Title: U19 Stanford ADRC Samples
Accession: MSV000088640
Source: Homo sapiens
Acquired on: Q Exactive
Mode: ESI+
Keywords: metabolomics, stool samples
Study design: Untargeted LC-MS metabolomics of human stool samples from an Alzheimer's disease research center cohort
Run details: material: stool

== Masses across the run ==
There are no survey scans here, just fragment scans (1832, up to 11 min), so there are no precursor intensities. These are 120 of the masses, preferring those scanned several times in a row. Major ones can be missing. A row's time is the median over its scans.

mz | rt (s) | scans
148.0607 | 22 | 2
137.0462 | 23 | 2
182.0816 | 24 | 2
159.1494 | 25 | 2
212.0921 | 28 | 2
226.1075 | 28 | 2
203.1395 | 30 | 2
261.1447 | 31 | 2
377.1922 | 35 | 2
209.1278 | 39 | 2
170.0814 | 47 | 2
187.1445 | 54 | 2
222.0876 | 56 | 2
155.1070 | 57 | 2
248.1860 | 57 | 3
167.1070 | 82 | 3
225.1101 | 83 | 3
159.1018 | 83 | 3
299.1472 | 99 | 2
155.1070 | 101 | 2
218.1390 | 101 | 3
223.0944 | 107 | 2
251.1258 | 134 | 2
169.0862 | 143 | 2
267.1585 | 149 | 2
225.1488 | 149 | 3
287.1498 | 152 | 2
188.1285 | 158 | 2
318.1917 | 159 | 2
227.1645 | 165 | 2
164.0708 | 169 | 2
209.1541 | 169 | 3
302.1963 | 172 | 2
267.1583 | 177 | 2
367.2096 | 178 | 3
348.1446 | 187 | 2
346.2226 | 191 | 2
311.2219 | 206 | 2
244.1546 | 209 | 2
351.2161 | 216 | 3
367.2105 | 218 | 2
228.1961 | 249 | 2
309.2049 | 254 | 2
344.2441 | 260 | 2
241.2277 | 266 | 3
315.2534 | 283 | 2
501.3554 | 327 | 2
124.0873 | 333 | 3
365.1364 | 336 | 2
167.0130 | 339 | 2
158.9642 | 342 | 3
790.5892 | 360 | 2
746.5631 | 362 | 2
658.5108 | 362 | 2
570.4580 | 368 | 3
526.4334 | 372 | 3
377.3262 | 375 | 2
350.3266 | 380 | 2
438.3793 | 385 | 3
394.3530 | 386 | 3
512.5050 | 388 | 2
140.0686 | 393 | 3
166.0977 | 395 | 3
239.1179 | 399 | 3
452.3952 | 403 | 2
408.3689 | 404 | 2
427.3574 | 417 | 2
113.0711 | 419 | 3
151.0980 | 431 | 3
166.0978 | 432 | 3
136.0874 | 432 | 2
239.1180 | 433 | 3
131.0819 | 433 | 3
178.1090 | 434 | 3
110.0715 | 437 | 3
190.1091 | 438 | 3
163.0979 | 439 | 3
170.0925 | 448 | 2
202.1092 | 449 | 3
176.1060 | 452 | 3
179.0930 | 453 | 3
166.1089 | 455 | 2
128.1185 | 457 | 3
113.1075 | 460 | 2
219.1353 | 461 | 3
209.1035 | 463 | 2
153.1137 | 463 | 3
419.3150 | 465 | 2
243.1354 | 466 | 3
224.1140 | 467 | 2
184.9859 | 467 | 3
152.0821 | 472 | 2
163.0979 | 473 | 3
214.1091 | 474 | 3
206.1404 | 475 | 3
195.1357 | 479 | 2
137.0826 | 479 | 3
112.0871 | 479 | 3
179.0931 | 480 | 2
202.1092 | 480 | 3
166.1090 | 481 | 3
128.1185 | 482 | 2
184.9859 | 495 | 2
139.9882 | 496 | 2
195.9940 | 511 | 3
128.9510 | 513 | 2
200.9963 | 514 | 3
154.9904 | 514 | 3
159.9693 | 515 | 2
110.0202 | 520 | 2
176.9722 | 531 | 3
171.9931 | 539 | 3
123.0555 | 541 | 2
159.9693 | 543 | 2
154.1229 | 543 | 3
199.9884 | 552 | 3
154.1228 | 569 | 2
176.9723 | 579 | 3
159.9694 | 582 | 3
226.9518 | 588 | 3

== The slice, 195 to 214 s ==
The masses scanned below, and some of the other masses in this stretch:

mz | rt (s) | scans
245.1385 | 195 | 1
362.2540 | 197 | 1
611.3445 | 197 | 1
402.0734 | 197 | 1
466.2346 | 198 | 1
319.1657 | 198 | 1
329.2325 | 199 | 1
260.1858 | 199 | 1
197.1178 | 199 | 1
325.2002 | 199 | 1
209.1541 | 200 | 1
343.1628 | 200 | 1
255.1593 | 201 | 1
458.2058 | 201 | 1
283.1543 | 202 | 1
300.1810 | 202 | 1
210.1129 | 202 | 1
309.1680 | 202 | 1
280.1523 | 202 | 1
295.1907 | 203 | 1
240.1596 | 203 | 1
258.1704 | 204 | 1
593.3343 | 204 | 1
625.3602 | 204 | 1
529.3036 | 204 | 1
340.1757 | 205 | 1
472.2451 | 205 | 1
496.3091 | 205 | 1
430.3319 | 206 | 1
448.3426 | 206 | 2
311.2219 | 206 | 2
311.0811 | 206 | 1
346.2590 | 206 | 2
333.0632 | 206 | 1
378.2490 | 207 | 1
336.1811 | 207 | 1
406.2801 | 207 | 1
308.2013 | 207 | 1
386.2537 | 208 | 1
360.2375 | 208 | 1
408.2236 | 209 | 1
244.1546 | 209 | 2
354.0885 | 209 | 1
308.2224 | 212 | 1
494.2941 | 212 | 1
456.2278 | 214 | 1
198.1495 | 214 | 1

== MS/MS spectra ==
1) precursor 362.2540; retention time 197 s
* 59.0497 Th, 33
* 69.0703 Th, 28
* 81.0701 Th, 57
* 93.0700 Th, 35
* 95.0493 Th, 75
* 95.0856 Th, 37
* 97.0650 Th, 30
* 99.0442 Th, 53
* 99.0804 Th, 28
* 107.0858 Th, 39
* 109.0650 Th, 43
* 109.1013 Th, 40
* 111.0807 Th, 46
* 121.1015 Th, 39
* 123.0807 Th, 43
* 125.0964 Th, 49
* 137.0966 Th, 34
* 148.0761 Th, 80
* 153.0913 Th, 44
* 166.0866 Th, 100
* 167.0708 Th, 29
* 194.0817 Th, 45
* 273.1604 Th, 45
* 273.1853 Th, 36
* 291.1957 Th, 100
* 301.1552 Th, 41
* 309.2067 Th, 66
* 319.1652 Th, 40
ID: Composition C18H36NO6+; not identified further.
Peak formulas, by exact mass: m/z 309.2067 C18H29O4+ (2 H2O + NH3 lost); m/z 291.1957 C18H27O3+; m/z 273.1853 C18H25O2+; m/z 194.0817 C10H12NO3+; m/z 167.0708 C9H11O3+; m/z 166.0866 C9H12NO2+; m/z 153.0913 C9H13O2+; m/z 137.0966 C9H13O+; m/z 125.0964 C8H13O+; m/z 123.0807 C8H11O+; m/z 121.1015 C9H13+; m/z 111.0807 C7H11O+; m/z 109.1013 C8H13+; m/z 109.0650 C7H9O+; m/z 107.0858 C8H11+; m/z 99.0804 C6H11O+; m/z 99.0442 C5H7O2+; m/z 97.0650 C6H9O+; m/z 95.0856 C7H11+; m/z 95.0493 C6H7O+; m/z 93.0700 C7H9+; m/z 81.0701 C6H9+; m/z 69.0703 C5H9+; m/z 59.0497 C3H7O+

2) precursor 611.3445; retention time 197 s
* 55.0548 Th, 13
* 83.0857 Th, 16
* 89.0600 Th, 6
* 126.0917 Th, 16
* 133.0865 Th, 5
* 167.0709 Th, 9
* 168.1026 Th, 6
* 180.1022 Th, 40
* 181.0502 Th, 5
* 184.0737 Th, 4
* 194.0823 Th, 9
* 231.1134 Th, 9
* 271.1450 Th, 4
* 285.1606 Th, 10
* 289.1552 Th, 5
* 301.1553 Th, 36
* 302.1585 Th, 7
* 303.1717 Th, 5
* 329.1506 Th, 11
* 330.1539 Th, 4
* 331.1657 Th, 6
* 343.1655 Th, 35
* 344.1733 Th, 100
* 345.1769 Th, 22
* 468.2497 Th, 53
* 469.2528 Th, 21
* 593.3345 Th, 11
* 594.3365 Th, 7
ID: Ion C33H47N4O7+, likely [M+H]+ of C33H46N4O7; structure open. Class: Tetrapyrroles and derivatives.
Peak formulas, by exact mass: m/z 593.3345 C33H45N4O6+ (H2O lost); m/z 468.2497 C26H34N3O5+ (C7H13NO2 lost); m/z 344.1733 C19H24N2O4+•; m/z 343.1655 C19H23N2O4+; m/z 331.1657 C18H23N2O4+; m/z 329.1506 C18H21N2O4+; m/z 303.1717 C17H23N2O3+; m/z 301.1553 C17H21N2O3+; m/z 289.1552 C16H21N2O3+; m/z 285.1606 C17H21N2O2+; m/z 271.1450 C16H19N2O2+; m/z 231.1134 C13H15N2O2+; m/z 194.0823 C10H12NO3+; m/z 181.0502 C9H9O4+; m/z 180.1022 C10H14NO2+; m/z 168.1026 C9H14NO2+; m/z 167.0709 C9H11O3+; m/z 126.0917 C7H12NO+; m/z 83.0857 C6H11+; m/z 55.0548 C4H7+

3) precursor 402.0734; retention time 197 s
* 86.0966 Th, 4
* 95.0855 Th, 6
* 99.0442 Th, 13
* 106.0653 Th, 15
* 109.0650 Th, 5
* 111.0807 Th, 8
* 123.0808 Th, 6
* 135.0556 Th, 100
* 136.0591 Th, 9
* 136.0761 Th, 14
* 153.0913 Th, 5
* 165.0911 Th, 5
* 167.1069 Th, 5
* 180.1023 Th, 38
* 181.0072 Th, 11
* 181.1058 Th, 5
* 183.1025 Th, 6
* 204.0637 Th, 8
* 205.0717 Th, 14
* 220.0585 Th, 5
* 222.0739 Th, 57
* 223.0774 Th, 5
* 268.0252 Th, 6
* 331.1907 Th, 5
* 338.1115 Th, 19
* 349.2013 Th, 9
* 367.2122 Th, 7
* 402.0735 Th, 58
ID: Ion C16H15F3N3O4S+, likely [M+H]+ of C16H14F3N3O4S; structure open. Class: Benzimidazoles.
Ranked candidates for C16H14F3N3O4S [M+H]+: Cc1c(OCC(F)(F)F)ccnc1CS(=O)(=O)c1nc2ccc(O)cc2[nH]1 (0.21); Cc1c(OCC(F)(F)F)cc[n+]([O-])c1CS(=O)(=O)c1nc2ccccc2[nH]1 (0.13); something else (0.66)
Peak formulas, by exact mass: m/z 402.0735 precursor; m/z 338.1115 C16H15F3N3O2+ (O2S lost); m/z 220.0585 C9H9F3NO2+ (C7H6N2O2S lost); m/z 205.0717 C9H10F3NO+•; m/z 204.0637 C9H9F3NO+ (C7H6N2O3S lost); m/z 183.1025 C10H15O3+; m/z 180.1023 C10H14NO2+; m/z 167.1069 C10H15O2+; m/z 165.0911 C10H13O2+; m/z 153.0913 C9H13O2+; m/z 135.0556 C7H7N2O+; m/z 123.0808 C8H11O+; m/z 111.0807 C7H11O+; m/z 109.0650 C7H9O+; m/z 106.0653 C7H8N+; m/z 99.0442 C5H7O2+; m/z 95.0855 C7H11+; m/z 86.0966 C5H12N+

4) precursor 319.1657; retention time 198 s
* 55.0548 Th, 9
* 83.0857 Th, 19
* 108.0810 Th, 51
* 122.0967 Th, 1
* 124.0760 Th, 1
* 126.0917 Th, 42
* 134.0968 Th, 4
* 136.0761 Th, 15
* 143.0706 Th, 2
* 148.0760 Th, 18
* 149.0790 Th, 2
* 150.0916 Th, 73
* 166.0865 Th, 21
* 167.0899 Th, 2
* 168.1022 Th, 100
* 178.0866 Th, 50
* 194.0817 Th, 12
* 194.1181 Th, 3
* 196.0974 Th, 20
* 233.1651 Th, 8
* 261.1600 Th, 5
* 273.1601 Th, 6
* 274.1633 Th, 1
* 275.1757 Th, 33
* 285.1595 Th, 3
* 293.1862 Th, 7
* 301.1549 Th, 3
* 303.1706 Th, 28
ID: Tentative composition C17H23N2O4+.
Peak formulas, by exact mass: m/z 275.1757 C16H23N2O2+ (CO2 lost); m/z 273.1601 C16H21N2O2+ (CH2O2 lost); m/z 261.1600 C15H21N2O2+ (C2H2O2 lost); m/z 233.1651 C14H21N2O+ (C3H2O3 lost); m/z 196.0974 C10H14NO3+ (C7H9NO lost); m/z 194.0817 C10H12NO3+ (C7H11NO lost); m/z 178.0866 C10H12NO2+ (C7H11NO2 lost); m/z 168.1022 C9H14NO2+ (C8H9NO2 lost); m/z 166.0865 C9H12NO2+ (C8H11NO2 lost); m/z 150.0916 C9H12NO+ (C8H11NO3 lost); m/z 148.0760 C9H10NO+ (C8H13NO3 lost); m/z 136.0761 C8H10NO+ (C9H13NO3 lost); m/z 134.0968 C9H12N+ (C8H11NO4 lost); m/z 126.0917 C7H12NO+ (C10H11NO3 lost); m/z 108.0810 C7H10N+; m/z 83.0857 C6H11+; m/z 55.0548 C4H7+

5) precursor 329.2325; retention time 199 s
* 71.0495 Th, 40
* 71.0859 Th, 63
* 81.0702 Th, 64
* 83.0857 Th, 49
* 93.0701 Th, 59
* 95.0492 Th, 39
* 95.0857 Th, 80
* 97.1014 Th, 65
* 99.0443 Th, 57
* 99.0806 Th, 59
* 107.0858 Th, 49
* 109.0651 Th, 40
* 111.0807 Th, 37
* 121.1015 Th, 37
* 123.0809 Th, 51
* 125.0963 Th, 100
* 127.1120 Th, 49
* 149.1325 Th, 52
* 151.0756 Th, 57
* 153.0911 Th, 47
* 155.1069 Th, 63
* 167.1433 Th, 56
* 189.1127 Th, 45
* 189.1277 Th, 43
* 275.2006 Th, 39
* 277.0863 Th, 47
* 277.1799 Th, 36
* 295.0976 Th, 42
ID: Composition C18H33O5+; not identified further.
Peak formulas, by exact mass: m/z 277.1799 C17H25O3+; m/z 275.2006 C18H27O2+ (3 H2O lost); m/z 189.1127 C9H17O4+ (C9H16O lost); m/z 167.1433 C11H19O+ (C7H14O4 lost); m/z 155.1069 C9H15O2+ (C9H18O3 lost); m/z 153.0911 C9H13O2+ (C9H20O3 lost); m/z 151.0756 C9H11O2+; m/z 149.1325 C11H17+ (C7H16O5 lost); m/z 127.1120 C8H15O+; m/z 125.0963 C8H13O+; m/z 123.0809 C8H11O+; m/z 121.1015 C9H13+; m/z 111.0807 C7H11O+; m/z 109.0651 C7H9O+; m/z 107.0858 C8H11+; m/z 99.0806 C6H11O+; m/z 99.0443 C5H7O2+; m/z 97.1014 C7H13+; m/z 95.0857 C7H11+; m/z 95.0492 C6H7O+; m/z 93.0701 C7H9+; m/z 83.0857 C6H11+; m/z 81.0702 C6H9+; m/z 71.0859 C5H11+; m/z 71.0495 C4H7O+

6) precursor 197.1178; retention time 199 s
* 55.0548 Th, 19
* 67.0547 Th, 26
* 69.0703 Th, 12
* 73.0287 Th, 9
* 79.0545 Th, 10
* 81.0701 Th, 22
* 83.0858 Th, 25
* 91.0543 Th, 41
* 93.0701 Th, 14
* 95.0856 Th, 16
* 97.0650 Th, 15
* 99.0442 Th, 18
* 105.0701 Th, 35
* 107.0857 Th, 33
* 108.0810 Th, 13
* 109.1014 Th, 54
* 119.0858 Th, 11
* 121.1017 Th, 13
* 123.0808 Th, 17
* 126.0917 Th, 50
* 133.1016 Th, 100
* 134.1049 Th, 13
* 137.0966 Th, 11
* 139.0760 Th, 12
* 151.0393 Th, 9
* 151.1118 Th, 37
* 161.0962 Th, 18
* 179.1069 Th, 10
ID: Composition C11H17O3+; not identified further.
Peak formulas, by exact mass: m/z 179.1069 C11H15O2+ (H2O lost); m/z 161.0962 C11H13O+ (2 H2O lost); m/z 151.1118 C10H15O+ (CH2O2 lost); m/z 139.0760 C8H11O2+ (C3H6O lost); m/z 137.0966 C9H13O+ (C2H4O2 lost); m/z 133.1016 C10H13+ (CH2O2 + H2O lost); m/z 123.0808 C8H11O+ (C3H6O2 lost); m/z 121.1017 C9H13+ (C2H4O3 lost); m/z 119.0858 C9H11+ (C2H6O3 lost); m/z 109.1014 C8H13+ (C3H4O3 lost); m/z 107.0857 C8H11+ (C3H6O3 lost); m/z 105.0701 C8H9+ (C3H8O3 lost); m/z 99.0442 C5H7O2+ (C6H10O lost); m/z 97.0650 C6H9O+ (C5H8O2 lost); m/z 95.0856 C7H11+ (C4H6O3 lost); m/z 93.0701 C7H9+ (C4H8O3 lost); m/z 91.0543 C7H7+ (C4H10O3 lost); m/z 83.0858 C6H11+ (C5H6O3 lost); m/z 81.0701 C6H9+ (C5H8O3 lost); m/z 79.0545 C6H7+ (C5H10O3 lost); m/z 73.0287 C3H5O2+ (C8H12O lost); m/z 69.0703 C5H9+ (C6H8O3 lost); m/z 67.0547 C5H7+ (C6H10O3 lost); m/z 55.0548 C4H7+ (C7H10O3 lost)

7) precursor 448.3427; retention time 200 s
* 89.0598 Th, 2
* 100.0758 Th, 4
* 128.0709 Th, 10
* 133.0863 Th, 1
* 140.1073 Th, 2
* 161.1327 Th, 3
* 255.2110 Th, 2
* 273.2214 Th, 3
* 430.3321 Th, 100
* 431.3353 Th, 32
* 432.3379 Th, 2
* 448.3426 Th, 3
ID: Composition C27H46NO4+; not identified further. Class: Steroids and steroid derivatives.
Peak formulas, by exact mass: m/z 448.3426 precursor; m/z 430.3321 C27H44NO3+ (H2O lost); m/z 128.0709 C6H10NO2+; m/z 100.0758 C5H10NO+

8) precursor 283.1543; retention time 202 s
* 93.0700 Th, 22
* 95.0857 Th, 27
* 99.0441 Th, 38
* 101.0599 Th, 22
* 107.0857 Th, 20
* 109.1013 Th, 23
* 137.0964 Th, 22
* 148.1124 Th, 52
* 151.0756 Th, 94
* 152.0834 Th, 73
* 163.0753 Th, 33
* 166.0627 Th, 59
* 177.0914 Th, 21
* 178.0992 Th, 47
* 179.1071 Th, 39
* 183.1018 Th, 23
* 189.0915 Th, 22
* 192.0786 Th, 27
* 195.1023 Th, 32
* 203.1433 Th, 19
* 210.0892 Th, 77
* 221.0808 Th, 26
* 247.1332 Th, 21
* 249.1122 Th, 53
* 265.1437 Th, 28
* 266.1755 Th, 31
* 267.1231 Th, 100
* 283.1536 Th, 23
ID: Composition C15H23O5+; not identified further.
Peak formulas, by exact mass: m/z 283.1536 precursor; m/z 267.1231 C14H19O5+ (CH4 lost); m/z 265.1437 C15H21O4+ (H2O lost); m/z 249.1122 C14H17O4+; m/z 247.1332 C15H19O3+ (2 H2O lost); m/z 221.0808 C12H13O4+; m/z 210.0892 C11H14O4+•; m/z 203.1433 C14H19O+ (CH4O4 lost); m/z 195.1023 C11H15O3+ (C4H8O2 lost); m/z 192.0786 C11H12O3+•; m/z 189.0915 C12H13O2+; m/z 183.1018 C10H15O3+ (C5H8O2 lost); m/z 179.1071 C11H15O2+ (C4H8O3 lost); m/z 178.0992 C11H14O2+•; m/z 177.0914 C11H13O2+ (C4H10O3 lost); m/z 166.0627 C9H10O3+•; m/z 163.0753 C10H11O2+ (C5H12O3 lost); m/z 152.0834 C9H12O2+•; m/z 151.0756 C9H11O2+ (C6H12O3 lost); m/z 137.0964 C9H13O+ (C6H10O4 lost); m/z 109.1013 C8H13+ (C7H10O5 lost); m/z 107.0857 C8H11+ (C7H12O5 lost); m/z 101.0599 C5H9O2+ (C10H14O3 lost); m/z 99.0441 C5H7O2+ (C10H16O3 lost); m/z 95.0857 C7H11+ (C8H12O5 lost); m/z 93.0700 C7H9+ (C8H14O5 lost)

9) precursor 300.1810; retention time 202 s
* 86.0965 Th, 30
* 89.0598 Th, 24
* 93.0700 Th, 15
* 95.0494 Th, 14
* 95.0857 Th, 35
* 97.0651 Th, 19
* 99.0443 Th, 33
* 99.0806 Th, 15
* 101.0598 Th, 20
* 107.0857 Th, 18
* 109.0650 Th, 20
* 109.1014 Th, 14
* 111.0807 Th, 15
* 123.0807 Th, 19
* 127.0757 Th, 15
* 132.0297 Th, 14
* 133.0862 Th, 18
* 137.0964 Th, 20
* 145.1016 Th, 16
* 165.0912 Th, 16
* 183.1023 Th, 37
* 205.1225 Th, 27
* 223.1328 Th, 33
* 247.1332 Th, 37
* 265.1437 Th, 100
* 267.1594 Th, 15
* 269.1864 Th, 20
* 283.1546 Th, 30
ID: Composition C15H26NO5+; not identified further.
Peak formulas, by exact mass: m/z 283.1546 C15H23O5+ (NH3 lost); m/z 265.1437 C15H21O4+ (H2O + NH3 lost); m/z 247.1332 C15H19O3+ (2 H2O + NH3 lost); m/z 223.1328 C13H19O3+ (C2H7NO2 lost); m/z 205.1225 C13H17O2+; m/z 183.1023 C10H15O3+ (C5H11NO2 lost); m/z 165.0912 C10H13O2+ (C5H13NO3 lost); m/z 145.1016 C11H13+; m/z 137.0964 C9H13O+ (C6H13NO4 lost); m/z 133.0862 C6H13O3+ (C9H13NO2 lost); m/z 127.0757 C7H11O2+ (C8H15NO3 lost); m/z 123.0807 C8H11O+ (C7H15NO4 lost); m/z 111.0807 C7H11O+ (C8H15NO4 lost); m/z 109.1014 C8H13+ (C7H13NO5 lost); m/z 109.0650 C7H9O+ (C8H17NO4 lost); m/z 107.0857 C8H11+ (C7H15NO5 lost); m/z 101.0598 C5H9O2+ (C10H17NO3 lost); m/z 99.0806 C6H11O+; m/z 99.0443 C5H7O2+; m/z 97.0651 C6H9O+; m/z 95.0857 C7H11+; m/z 95.0494 C6H7O+; m/z 93.0700 C7H9+; m/z 89.0598 C4H9O2+

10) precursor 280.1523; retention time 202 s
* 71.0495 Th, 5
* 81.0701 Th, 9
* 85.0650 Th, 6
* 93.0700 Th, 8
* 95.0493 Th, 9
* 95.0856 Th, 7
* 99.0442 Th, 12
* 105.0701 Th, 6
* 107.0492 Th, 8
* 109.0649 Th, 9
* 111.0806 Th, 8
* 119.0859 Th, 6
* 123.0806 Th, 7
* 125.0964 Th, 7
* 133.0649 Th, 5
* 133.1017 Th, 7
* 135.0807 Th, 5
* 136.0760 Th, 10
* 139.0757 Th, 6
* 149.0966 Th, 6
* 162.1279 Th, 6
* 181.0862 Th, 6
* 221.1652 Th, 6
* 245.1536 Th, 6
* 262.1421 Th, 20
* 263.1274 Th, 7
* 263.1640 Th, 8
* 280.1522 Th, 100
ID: Composition C13H23NNaO4+; not identified further. Another ion of the same compound would help confirm this.
Peak formulas, by exact mass: m/z 280.1522 precursor; m/z 262.1421 C13H21NNaO3+ (H2O lost); m/z 181.0862 C10H13O3+; m/z 162.1279 C11H16N+; m/z 149.0966 C10H13O+; m/z 139.0757 C8H11O2+ (C5H12NNaO2 lost); m/z 136.0760 C8H10NO+; m/z 135.0807 C9H11O+; m/z 133.1017 C10H13+; m/z 133.0649 C9H9O+; m/z 125.0964 C8H13O+ (C5H10NNaO3 lost); m/z 123.0806 C8H11O+ (C5H12NNaO3 lost); m/z 119.0859 C9H11+; m/z 111.0806 C7H11O+ (C6H12NNaO3 lost); m/z 109.0649 C7H9O+ (C6H14NNaO3 lost); m/z 107.0492 C7H7O+; m/z 105.0701 C8H9+; m/z 99.0442 C5H7O2+ (C8H16NNaO2 lost); m/z 95.0856 C7H11+ (C6H12NNaO4 lost); m/z 95.0493 C6H7O+ (C7H16NNaO3 lost); m/z 93.0700 C7H9+ (C6H14NNaO4 lost); m/z 85.0650 C5H9O+ (C8H14NNaO3 lost); m/z 81.0701 C6H9+ (C7H14NNaO4 lost); m/z 71.0495 C4H7O+

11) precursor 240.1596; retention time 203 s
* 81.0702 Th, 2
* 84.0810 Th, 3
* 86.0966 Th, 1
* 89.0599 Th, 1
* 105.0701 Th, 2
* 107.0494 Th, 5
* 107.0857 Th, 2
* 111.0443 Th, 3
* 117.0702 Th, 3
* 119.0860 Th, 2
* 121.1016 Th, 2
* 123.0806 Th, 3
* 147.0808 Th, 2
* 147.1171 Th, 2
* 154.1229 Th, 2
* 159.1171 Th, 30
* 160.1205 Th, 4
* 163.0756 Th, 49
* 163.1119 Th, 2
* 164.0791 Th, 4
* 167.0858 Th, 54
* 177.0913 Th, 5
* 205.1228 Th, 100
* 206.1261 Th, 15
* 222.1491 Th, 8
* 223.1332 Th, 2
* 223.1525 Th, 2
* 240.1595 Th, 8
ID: Composition C13H22NO3+; not identified further. Class: Phenylpropanoic acids.
Peak formulas, by exact mass: m/z 240.1595 precursor; m/z 222.1491 C13H20NO2+ (H2O lost); m/z 205.1228 C13H17O2+ (H2O + NH3 lost); m/z 177.0913 C11H13O2+; m/z 163.0756 C10H11O2+; m/z 159.1171 C12H15+; m/z 107.0494 C7H7O+ (C6H15NO2 lost)

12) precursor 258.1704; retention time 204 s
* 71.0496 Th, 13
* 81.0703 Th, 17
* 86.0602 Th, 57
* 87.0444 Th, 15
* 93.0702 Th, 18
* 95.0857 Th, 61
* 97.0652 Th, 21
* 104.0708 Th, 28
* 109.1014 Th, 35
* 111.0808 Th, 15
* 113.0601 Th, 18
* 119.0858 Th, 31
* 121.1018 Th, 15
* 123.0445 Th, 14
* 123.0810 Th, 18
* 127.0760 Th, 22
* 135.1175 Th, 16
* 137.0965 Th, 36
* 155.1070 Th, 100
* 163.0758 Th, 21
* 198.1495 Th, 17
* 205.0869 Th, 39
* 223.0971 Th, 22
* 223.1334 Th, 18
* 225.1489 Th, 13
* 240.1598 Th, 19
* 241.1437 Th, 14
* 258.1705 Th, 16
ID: Composition C13H24NO4+; not identified further.
Peak formulas, by exact mass: m/z 258.1705 precursor; m/z 241.1437 C13H21O4+ (NH3 lost); m/z 240.1598 C13H22NO3+ (H2O lost); m/z 223.1334 C13H19O3+ (H2O + NH3 lost); m/z 198.1495 C11H20NO2+ (C2H4O2 lost); m/z 163.0758 C10H11O2+; m/z 155.1070 C9H15O2+ (C4H9NO2 lost); m/z 137.0965 C9H13O+ (C4H11NO3 lost); m/z 135.1175 C10H15+ (C3H9NO4 lost); m/z 127.0760 C7H11O2+ (C6H13NO2 lost); m/z 123.0810 C8H11O+ (C5H13NO3 lost); m/z 123.0445 C7H7O2+; m/z 121.1018 C9H13+ (C4H11NO4 lost); m/z 119.0858 C9H11+; m/z 113.0601 C6H9O2+ (C7H15NO2 lost); m/z 111.0808 C7H11O+ (C6H13NO3 lost); m/z 109.1014 C8H13+ (C5H11NO4 lost); m/z 97.0652 C6H9O+ (C7H15NO3 lost); m/z 95.0857 C7H11+ (C6H13NO4 lost); m/z 93.0702 C7H9+ (C6H15NO4 lost); m/z 87.0444 C4H7O2+ (C9H17NO2 lost); m/z 81.0703 C6H9+ (C7H15NO4 lost); m/z 71.0496 C4H7O+ (C9H17NO3 lost)

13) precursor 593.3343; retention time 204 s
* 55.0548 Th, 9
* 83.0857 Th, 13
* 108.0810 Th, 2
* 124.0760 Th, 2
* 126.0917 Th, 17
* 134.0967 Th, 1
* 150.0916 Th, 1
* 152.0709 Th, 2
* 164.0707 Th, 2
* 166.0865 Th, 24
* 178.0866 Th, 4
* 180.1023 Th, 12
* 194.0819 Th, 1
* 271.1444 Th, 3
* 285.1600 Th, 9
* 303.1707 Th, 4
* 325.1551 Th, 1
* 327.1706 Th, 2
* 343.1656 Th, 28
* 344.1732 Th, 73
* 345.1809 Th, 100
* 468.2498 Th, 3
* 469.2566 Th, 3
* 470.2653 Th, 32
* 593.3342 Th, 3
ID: Ion C33H45N4O6+, likely [M+H]+ of C33H44N4O6; structure open. Class: Tetrapyrroles and derivatives.
Ranked candidates for C33H44N4O6 [M+H]+: Urobilinogen, CCC1=C(C)C(Cc2[nH]c(Cc3[nH]c(CC4NC(=O)C(C)=C4CC)c(C)c3CCC(=O)O)c(CCC(=O)O)c2C)NC1=O (0.49); CCC1=C(C)C(Cc2[nH]c(Cc3[nH]c(CC4NC(=O)C(CC)=C4C)c(C)c3CCC(=O)O)c(CCC(=O)O)c2C)NC1=O (0.03); CCC=C(C)C(Cc1[nH]c(C=C2N=C(CC3NC(=O)C(C)=C3CC)C(C)=C2CCC(=O)O)c(CCC(=O)O)c1C)NC=O (0.03); something else (0.45)
Peak formulas, by exact mass: m/z 593.3342 precursor; m/z 470.2653 C26H36N3O5+ (C7H9NO lost); m/z 345.1809 C19H25N2O4+; m/z 344.1732 C19H24N2O4+•; m/z 343.1656 C19H23N2O4+; m/z 303.1707 C17H23N2O3+; m/z 285.1600 C17H21N2O2+; m/z 180.1023 C10H14NO2+; m/z 178.0866 C10H12NO2+; m/z 166.0865 C9H12NO2+; m/z 126.0917 C7H12NO+; m/z 83.0857 C6H11+; m/z 55.0548 C4H7+

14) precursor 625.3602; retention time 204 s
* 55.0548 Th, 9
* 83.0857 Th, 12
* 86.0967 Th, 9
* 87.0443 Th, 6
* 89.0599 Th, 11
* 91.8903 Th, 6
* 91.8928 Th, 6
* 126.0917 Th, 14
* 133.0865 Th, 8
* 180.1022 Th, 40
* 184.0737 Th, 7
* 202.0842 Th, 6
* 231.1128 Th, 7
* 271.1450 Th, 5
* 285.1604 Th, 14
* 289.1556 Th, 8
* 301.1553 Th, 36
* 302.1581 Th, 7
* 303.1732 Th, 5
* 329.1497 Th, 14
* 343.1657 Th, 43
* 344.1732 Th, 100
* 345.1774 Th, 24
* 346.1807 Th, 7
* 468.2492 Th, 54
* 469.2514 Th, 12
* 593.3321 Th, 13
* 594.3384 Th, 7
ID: Ion C34H49N4O7+, likely [M+H]+ of C34H48N4O7; structure open. Class: Tetrapyrroles and derivatives.
Peak formulas, by exact mass: m/z 468.2492 C26H34N3O5+ (C8H15NO2 lost); m/z 344.1732 C19H24N2O4+•; m/z 343.1657 C19H23N2O4+; m/z 329.1497 C18H21N2O4+; m/z 301.1553 C17H21N2O3+; m/z 289.1556 C16H21N2O3+; m/z 285.1604 C17H21N2O2+; m/z 271.1450 C16H19N2O2+; m/z 231.1128 C13H15N2O2+; m/z 180.1022 C10H14NO2+; m/z 126.0917 C7H12NO+; m/z 87.0443 C4H7O2+; m/z 86.0967 C5H12N+; m/z 83.0857 C6H11+; m/z 55.0548 C4H7+

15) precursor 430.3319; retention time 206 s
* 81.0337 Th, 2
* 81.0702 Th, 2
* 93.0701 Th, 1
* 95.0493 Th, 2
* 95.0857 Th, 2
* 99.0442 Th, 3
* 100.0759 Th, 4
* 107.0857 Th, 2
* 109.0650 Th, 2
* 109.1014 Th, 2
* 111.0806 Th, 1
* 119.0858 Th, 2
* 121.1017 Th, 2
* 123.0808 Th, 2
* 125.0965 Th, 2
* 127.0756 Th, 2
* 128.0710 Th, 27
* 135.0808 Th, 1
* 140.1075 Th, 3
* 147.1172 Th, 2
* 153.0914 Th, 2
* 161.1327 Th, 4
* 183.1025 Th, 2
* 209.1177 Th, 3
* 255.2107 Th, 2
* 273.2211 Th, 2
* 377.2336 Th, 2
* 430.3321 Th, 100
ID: Ion C27H44NO3+, likely [M+H]+ of C27H43NO3; structure open.
Peak formulas, by exact mass: m/z 430.3321 precursor; m/z 273.2211 C19H29O+ (C8H15NO2 lost); m/z 255.2107 C19H27+ (C8H17NO3 lost); m/z 209.1177 C12H17O3+; m/z 183.1025 C10H15O3+; m/z 161.1327 C12H17+; m/z 153.0914 C9H13O2+; m/z 147.1172 C11H15+; m/z 140.1075 C8H14NO+; m/z 135.0808 C9H11O+; m/z 128.0710 C6H10NO2+; m/z 127.0756 C7H11O2+; m/z 125.0965 C8H13O+; m/z 123.0808 C8H11O+; m/z 121.1017 C9H13+; m/z 119.0858 C9H11+; m/z 111.0806 C7H11O+; m/z 109.1014 C8H13+; m/z 109.0650 C7H9O+; m/z 107.0857 C8H11+; m/z 100.0759 C5H10NO+; m/z 99.0442 C5H7O2+; m/z 95.0857 C7H11+; m/z 95.0493 C6H7O+; m/z 93.0701 C7H9+; m/z 81.0702 C6H9+; m/z 81.0337 C5H5O+

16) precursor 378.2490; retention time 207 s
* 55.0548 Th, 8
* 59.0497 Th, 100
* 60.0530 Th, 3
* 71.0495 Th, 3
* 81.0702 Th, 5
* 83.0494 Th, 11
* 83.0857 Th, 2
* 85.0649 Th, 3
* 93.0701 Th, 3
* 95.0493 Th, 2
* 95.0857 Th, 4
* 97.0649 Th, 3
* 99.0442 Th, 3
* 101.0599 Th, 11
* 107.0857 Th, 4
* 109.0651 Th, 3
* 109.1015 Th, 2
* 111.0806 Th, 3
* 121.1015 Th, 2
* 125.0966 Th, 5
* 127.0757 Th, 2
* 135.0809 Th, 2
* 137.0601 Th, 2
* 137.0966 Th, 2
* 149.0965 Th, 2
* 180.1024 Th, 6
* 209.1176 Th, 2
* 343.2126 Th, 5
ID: Ion C18H36NO7+, likely [M+NH4]+ of C18H32O7; structure open.
Peak formulas, by exact mass: m/z 343.2126 C18H31O6+ (H2O + NH3 lost); m/z 180.1024 C10H14NO2+; m/z 125.0966 C8H13O+; m/z 107.0857 C8H11+; m/z 101.0599 C5H9O2+; m/z 95.0857 C7H11+; m/z 83.0494 C5H7O+; m/z 81.0702 C6H9+; m/z 59.0497 C3H7O+; m/z 55.0548 C4H7+

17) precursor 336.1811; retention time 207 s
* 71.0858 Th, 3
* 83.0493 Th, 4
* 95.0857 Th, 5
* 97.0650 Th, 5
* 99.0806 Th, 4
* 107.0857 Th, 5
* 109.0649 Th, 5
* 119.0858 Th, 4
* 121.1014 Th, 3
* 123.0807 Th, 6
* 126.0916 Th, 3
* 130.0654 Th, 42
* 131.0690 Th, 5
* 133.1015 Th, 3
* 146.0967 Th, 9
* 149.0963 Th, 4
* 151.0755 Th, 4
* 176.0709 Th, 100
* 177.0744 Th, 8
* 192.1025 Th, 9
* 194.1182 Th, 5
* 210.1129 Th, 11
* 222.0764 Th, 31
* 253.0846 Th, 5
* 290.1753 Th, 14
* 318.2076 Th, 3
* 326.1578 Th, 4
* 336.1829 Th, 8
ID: Ion C18H26NO5+, likely [M+H]+ of C18H25NO5; structure open. Class: Carboxylic acids and derivatives.
Ranked candidates for C18H25NO5 [M+H]+: CCCCCC(=O)CC(NC(Cc1ccccc1)C(=O)O)C(=O)O (in silico) (0.17); something else (0.83)
Peak formulas, by exact mass: m/z 336.1829 precursor; m/z 290.1753 C17H24NO3+ (CH2O2 lost); m/z 222.0764 C11H12NO4+ (C7H14O lost); m/z 210.1129 C11H16NO3+ (C7H10O2 lost); m/z 194.1182 C11H16NO2+ (C7H10O3 lost); m/z 192.1025 C11H14NO2+ (C7H12O3 lost); m/z 176.0709 C10H10NO2+ (C8H16O3 lost); m/z 146.0967 C10H12N+ (C8H14O5 lost); m/z 130.0654 C9H8N+; m/z 123.0807 C8H11O+; m/z 109.0649 C7H9O+; m/z 107.0857 C8H11+; m/z 97.0650 C6H9O+; m/z 95.0857 C7H11+

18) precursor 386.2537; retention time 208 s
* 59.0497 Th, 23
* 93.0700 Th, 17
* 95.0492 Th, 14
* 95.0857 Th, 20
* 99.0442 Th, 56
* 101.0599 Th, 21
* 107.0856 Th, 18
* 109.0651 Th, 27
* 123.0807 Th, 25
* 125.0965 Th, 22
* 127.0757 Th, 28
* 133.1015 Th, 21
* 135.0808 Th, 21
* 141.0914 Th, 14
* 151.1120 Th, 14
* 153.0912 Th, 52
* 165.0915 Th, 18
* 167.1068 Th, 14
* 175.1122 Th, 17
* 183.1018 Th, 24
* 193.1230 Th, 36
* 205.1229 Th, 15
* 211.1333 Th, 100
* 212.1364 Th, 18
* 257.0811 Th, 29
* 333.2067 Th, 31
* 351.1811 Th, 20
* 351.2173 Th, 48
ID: Ion C20H36NO6+, likely [M+NH4]+ of C20H32O6; structure open.
Peak formulas, by exact mass: m/z 351.2173 C20H31O5+ (H2O + NH3 lost); m/z 333.2067 C20H29O4+ (2 H2O + NH3 lost); m/z 211.1333 C12H19O3+ (C8H17NO3 lost); m/z 205.1229 C13H17O2+; m/z 193.1230 C12H17O2+ (C8H19NO4 lost); m/z 183.1018 C10H15O3+; m/z 175.1122 C12H15O+; m/z 167.1068 C10H15O2+; m/z 165.0915 C10H13O2+; m/z 153.0912 C9H13O2+; m/z 151.1120 C10H15O+; m/z 141.0914 C8H13O2+; m/z 135.0808 C9H11O+; m/z 133.1015 C10H13+; m/z 127.0757 C7H11O2+; m/z 125.0965 C8H13O+; m/z 123.0807 C8H11O+; m/z 109.0651 C7H9O+; m/z 107.0856 C8H11+; m/z 101.0599 C5H9O2+; m/z 99.0442 C5H7O2+; m/z 95.0857 C7H11+; m/z 95.0492 C6H7O+; m/z 93.0700 C7H9+; m/z 59.0497 C3H7O+

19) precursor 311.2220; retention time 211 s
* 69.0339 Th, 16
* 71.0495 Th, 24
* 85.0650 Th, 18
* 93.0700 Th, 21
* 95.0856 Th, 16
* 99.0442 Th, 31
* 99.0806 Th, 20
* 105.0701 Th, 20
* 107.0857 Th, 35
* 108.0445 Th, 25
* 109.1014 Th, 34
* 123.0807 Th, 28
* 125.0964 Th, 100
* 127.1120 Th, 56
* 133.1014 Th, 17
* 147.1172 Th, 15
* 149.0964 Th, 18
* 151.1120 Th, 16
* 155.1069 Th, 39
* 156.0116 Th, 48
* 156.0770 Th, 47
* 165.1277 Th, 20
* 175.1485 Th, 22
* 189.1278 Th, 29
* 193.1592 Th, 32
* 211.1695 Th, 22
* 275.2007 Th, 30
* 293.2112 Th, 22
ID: Composition C18H31O4+; not identified further.
Peak formulas, by exact mass: m/z 293.2112 C18H29O3+ (H2O lost); m/z 275.2007 C18H27O2+ (2 H2O lost); m/z 211.1695 C13H23O2+ (C5H8O2 lost); m/z 193.1592 C13H21O+ (C5H10O3 lost); m/z 175.1485 C13H19+ (C5H12O4 lost); m/z 165.1277 C11H17O+ (C7H14O3 lost); m/z 155.1069 C9H15O2+ (C9H16O2 lost); m/z 151.1120 C10H15O+ (C8H16O3 lost); m/z 149.0964 C10H13O+ (C8H18O3 lost); m/z 147.1172 C11H15+ (C7H16O4 lost); m/z 133.1014 C10H13+ (C8H18O4 lost); m/z 127.1120 C8H15O+ (C10H16O3 lost); m/z 125.0964 C8H13O+ (C10H18O3 lost); m/z 123.0807 C8H11O+ (C10H20O3 lost); m/z 109.1014 C8H13+; m/z 107.0857 C8H11+; m/z 105.0701 C8H9+; m/z 99.0806 C6H11O+; m/z 99.0442 C5H7O2+; m/z 95.0856 C7H11+; m/z 93.0700 C7H9+; m/z 85.0650 C5H9O+; m/z 71.0495 C4H7O+; m/z 69.0339 C4H5O+

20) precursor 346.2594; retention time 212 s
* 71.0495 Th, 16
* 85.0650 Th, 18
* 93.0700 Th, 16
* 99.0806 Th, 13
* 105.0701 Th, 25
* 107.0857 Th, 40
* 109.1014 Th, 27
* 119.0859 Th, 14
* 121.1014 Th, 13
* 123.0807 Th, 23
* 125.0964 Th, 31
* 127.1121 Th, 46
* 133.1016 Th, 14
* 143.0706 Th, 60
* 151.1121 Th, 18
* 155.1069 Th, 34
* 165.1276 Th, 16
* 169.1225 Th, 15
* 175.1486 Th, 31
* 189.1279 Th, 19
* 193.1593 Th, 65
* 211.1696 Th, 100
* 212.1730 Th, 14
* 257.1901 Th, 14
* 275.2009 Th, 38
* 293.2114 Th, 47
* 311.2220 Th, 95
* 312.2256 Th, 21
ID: Ion C18H36NO5+, likely [M+NH4]+ of C18H32O5; structure open.
Peak formulas, by exact mass: m/z 311.2220 C18H31O4+ (H2O + NH3 lost); m/z 293.2114 C18H29O3+ (2 H2O + NH3 lost); m/z 275.2009 C18H27O2+; m/z 257.1901 C18H25O+; m/z 211.1696 C13H23O2+ (C5H13NO3 lost); m/z 189.1279 C13H17O+; m/z 175.1486 C13H19+; m/z 169.1225 C10H17O2+ (C8H19NO3 lost); m/z 165.1276 C11H17O+; m/z 155.1069 C9H15O2+ (C9H21NO3 lost); m/z 151.1121 C10H15O+; m/z 143.0706 C7H11O3+; m/z 133.1016 C10H13+; m/z 127.1121 C8H15O+; m/z 125.0964 C8H13O+; m/z 123.0807 C8H11O+; m/z 121.1014 C9H13+; m/z 119.0859 C9H11+; m/z 109.1014 C8H13+; m/z 107.0857 C8H11+; m/z 105.0701 C8H9+; m/z 99.0806 C6H11O+; m/z 93.0700 C7H9+; m/z 85.0650 C5H9O+; m/z 71.0495 C4H7O+

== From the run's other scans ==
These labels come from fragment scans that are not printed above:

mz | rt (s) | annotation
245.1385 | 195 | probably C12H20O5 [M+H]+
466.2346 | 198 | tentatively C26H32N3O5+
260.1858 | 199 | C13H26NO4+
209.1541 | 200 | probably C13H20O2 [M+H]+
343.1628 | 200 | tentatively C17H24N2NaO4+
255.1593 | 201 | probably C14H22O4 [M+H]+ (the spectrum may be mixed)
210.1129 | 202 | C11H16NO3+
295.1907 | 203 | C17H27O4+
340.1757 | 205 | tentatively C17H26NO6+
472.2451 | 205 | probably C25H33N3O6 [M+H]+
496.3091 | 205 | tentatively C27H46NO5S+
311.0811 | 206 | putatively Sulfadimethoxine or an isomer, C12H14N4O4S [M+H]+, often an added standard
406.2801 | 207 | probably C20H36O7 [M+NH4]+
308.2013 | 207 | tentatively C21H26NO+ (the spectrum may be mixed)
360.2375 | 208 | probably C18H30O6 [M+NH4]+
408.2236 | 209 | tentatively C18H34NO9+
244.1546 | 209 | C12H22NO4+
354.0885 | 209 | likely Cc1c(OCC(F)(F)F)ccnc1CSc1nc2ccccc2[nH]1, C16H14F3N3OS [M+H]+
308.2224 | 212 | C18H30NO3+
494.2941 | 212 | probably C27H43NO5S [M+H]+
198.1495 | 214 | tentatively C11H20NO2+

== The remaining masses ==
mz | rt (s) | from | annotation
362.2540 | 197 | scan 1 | C18H36NO6+
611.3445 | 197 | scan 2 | probably C33H46N4O7 [M+H]+
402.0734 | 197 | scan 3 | probably C16H14F3N3O4S [M+H]+
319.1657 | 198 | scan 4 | tentatively C17H23N2O4+
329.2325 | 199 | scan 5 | C18H33O5+
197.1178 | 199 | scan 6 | C11H17O3+
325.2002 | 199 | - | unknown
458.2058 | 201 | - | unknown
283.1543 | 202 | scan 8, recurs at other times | C15H23O5+ (perhaps background, or a peak's tail)
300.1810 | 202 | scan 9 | C15H26NO5+
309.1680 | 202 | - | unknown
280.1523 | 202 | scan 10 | probably C13H23NNaO4+
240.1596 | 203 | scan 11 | C13H22NO3+
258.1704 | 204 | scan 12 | C13H24NO4+
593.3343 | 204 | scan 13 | probably C33H44N4O6 [M+H]+
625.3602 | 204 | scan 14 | probably C34H48N4O7 [M+H]+
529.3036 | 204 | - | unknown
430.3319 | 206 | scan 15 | probably C27H43NO3 [M+H]+
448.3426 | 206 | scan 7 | C27H46NO4+
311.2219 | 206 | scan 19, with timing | probably [M+H-H2O]+ of the molecule that gives 346.2590 (C18H32O5)
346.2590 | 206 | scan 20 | probably C18H32O5 [M+NH4]+
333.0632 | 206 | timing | probably [M+Na]+ of the molecule that gives 311.0811 (putatively Sulfadimethoxine or an isomer), often an added standard
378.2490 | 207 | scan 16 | probably C18H32O7 [M+NH4]+
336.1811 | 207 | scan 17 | probably C18H25NO5 [M+H]+
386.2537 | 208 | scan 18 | probably C20H32O6 [M+NH4]+
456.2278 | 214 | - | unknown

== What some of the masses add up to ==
- At 206 s, 2 masses probably come from one molecule, putatively Sulfadimethoxine or an isomer (C12H14N4O4S), often an added standard: 311.0811 [M+H]+ and 333.0632 [M+Na]+.
- At 206 s, 2 masses probably come from one molecule, C18H32O5: 346.2590 [M+NH4]+ and 311.2219 [M+H-H2O]+.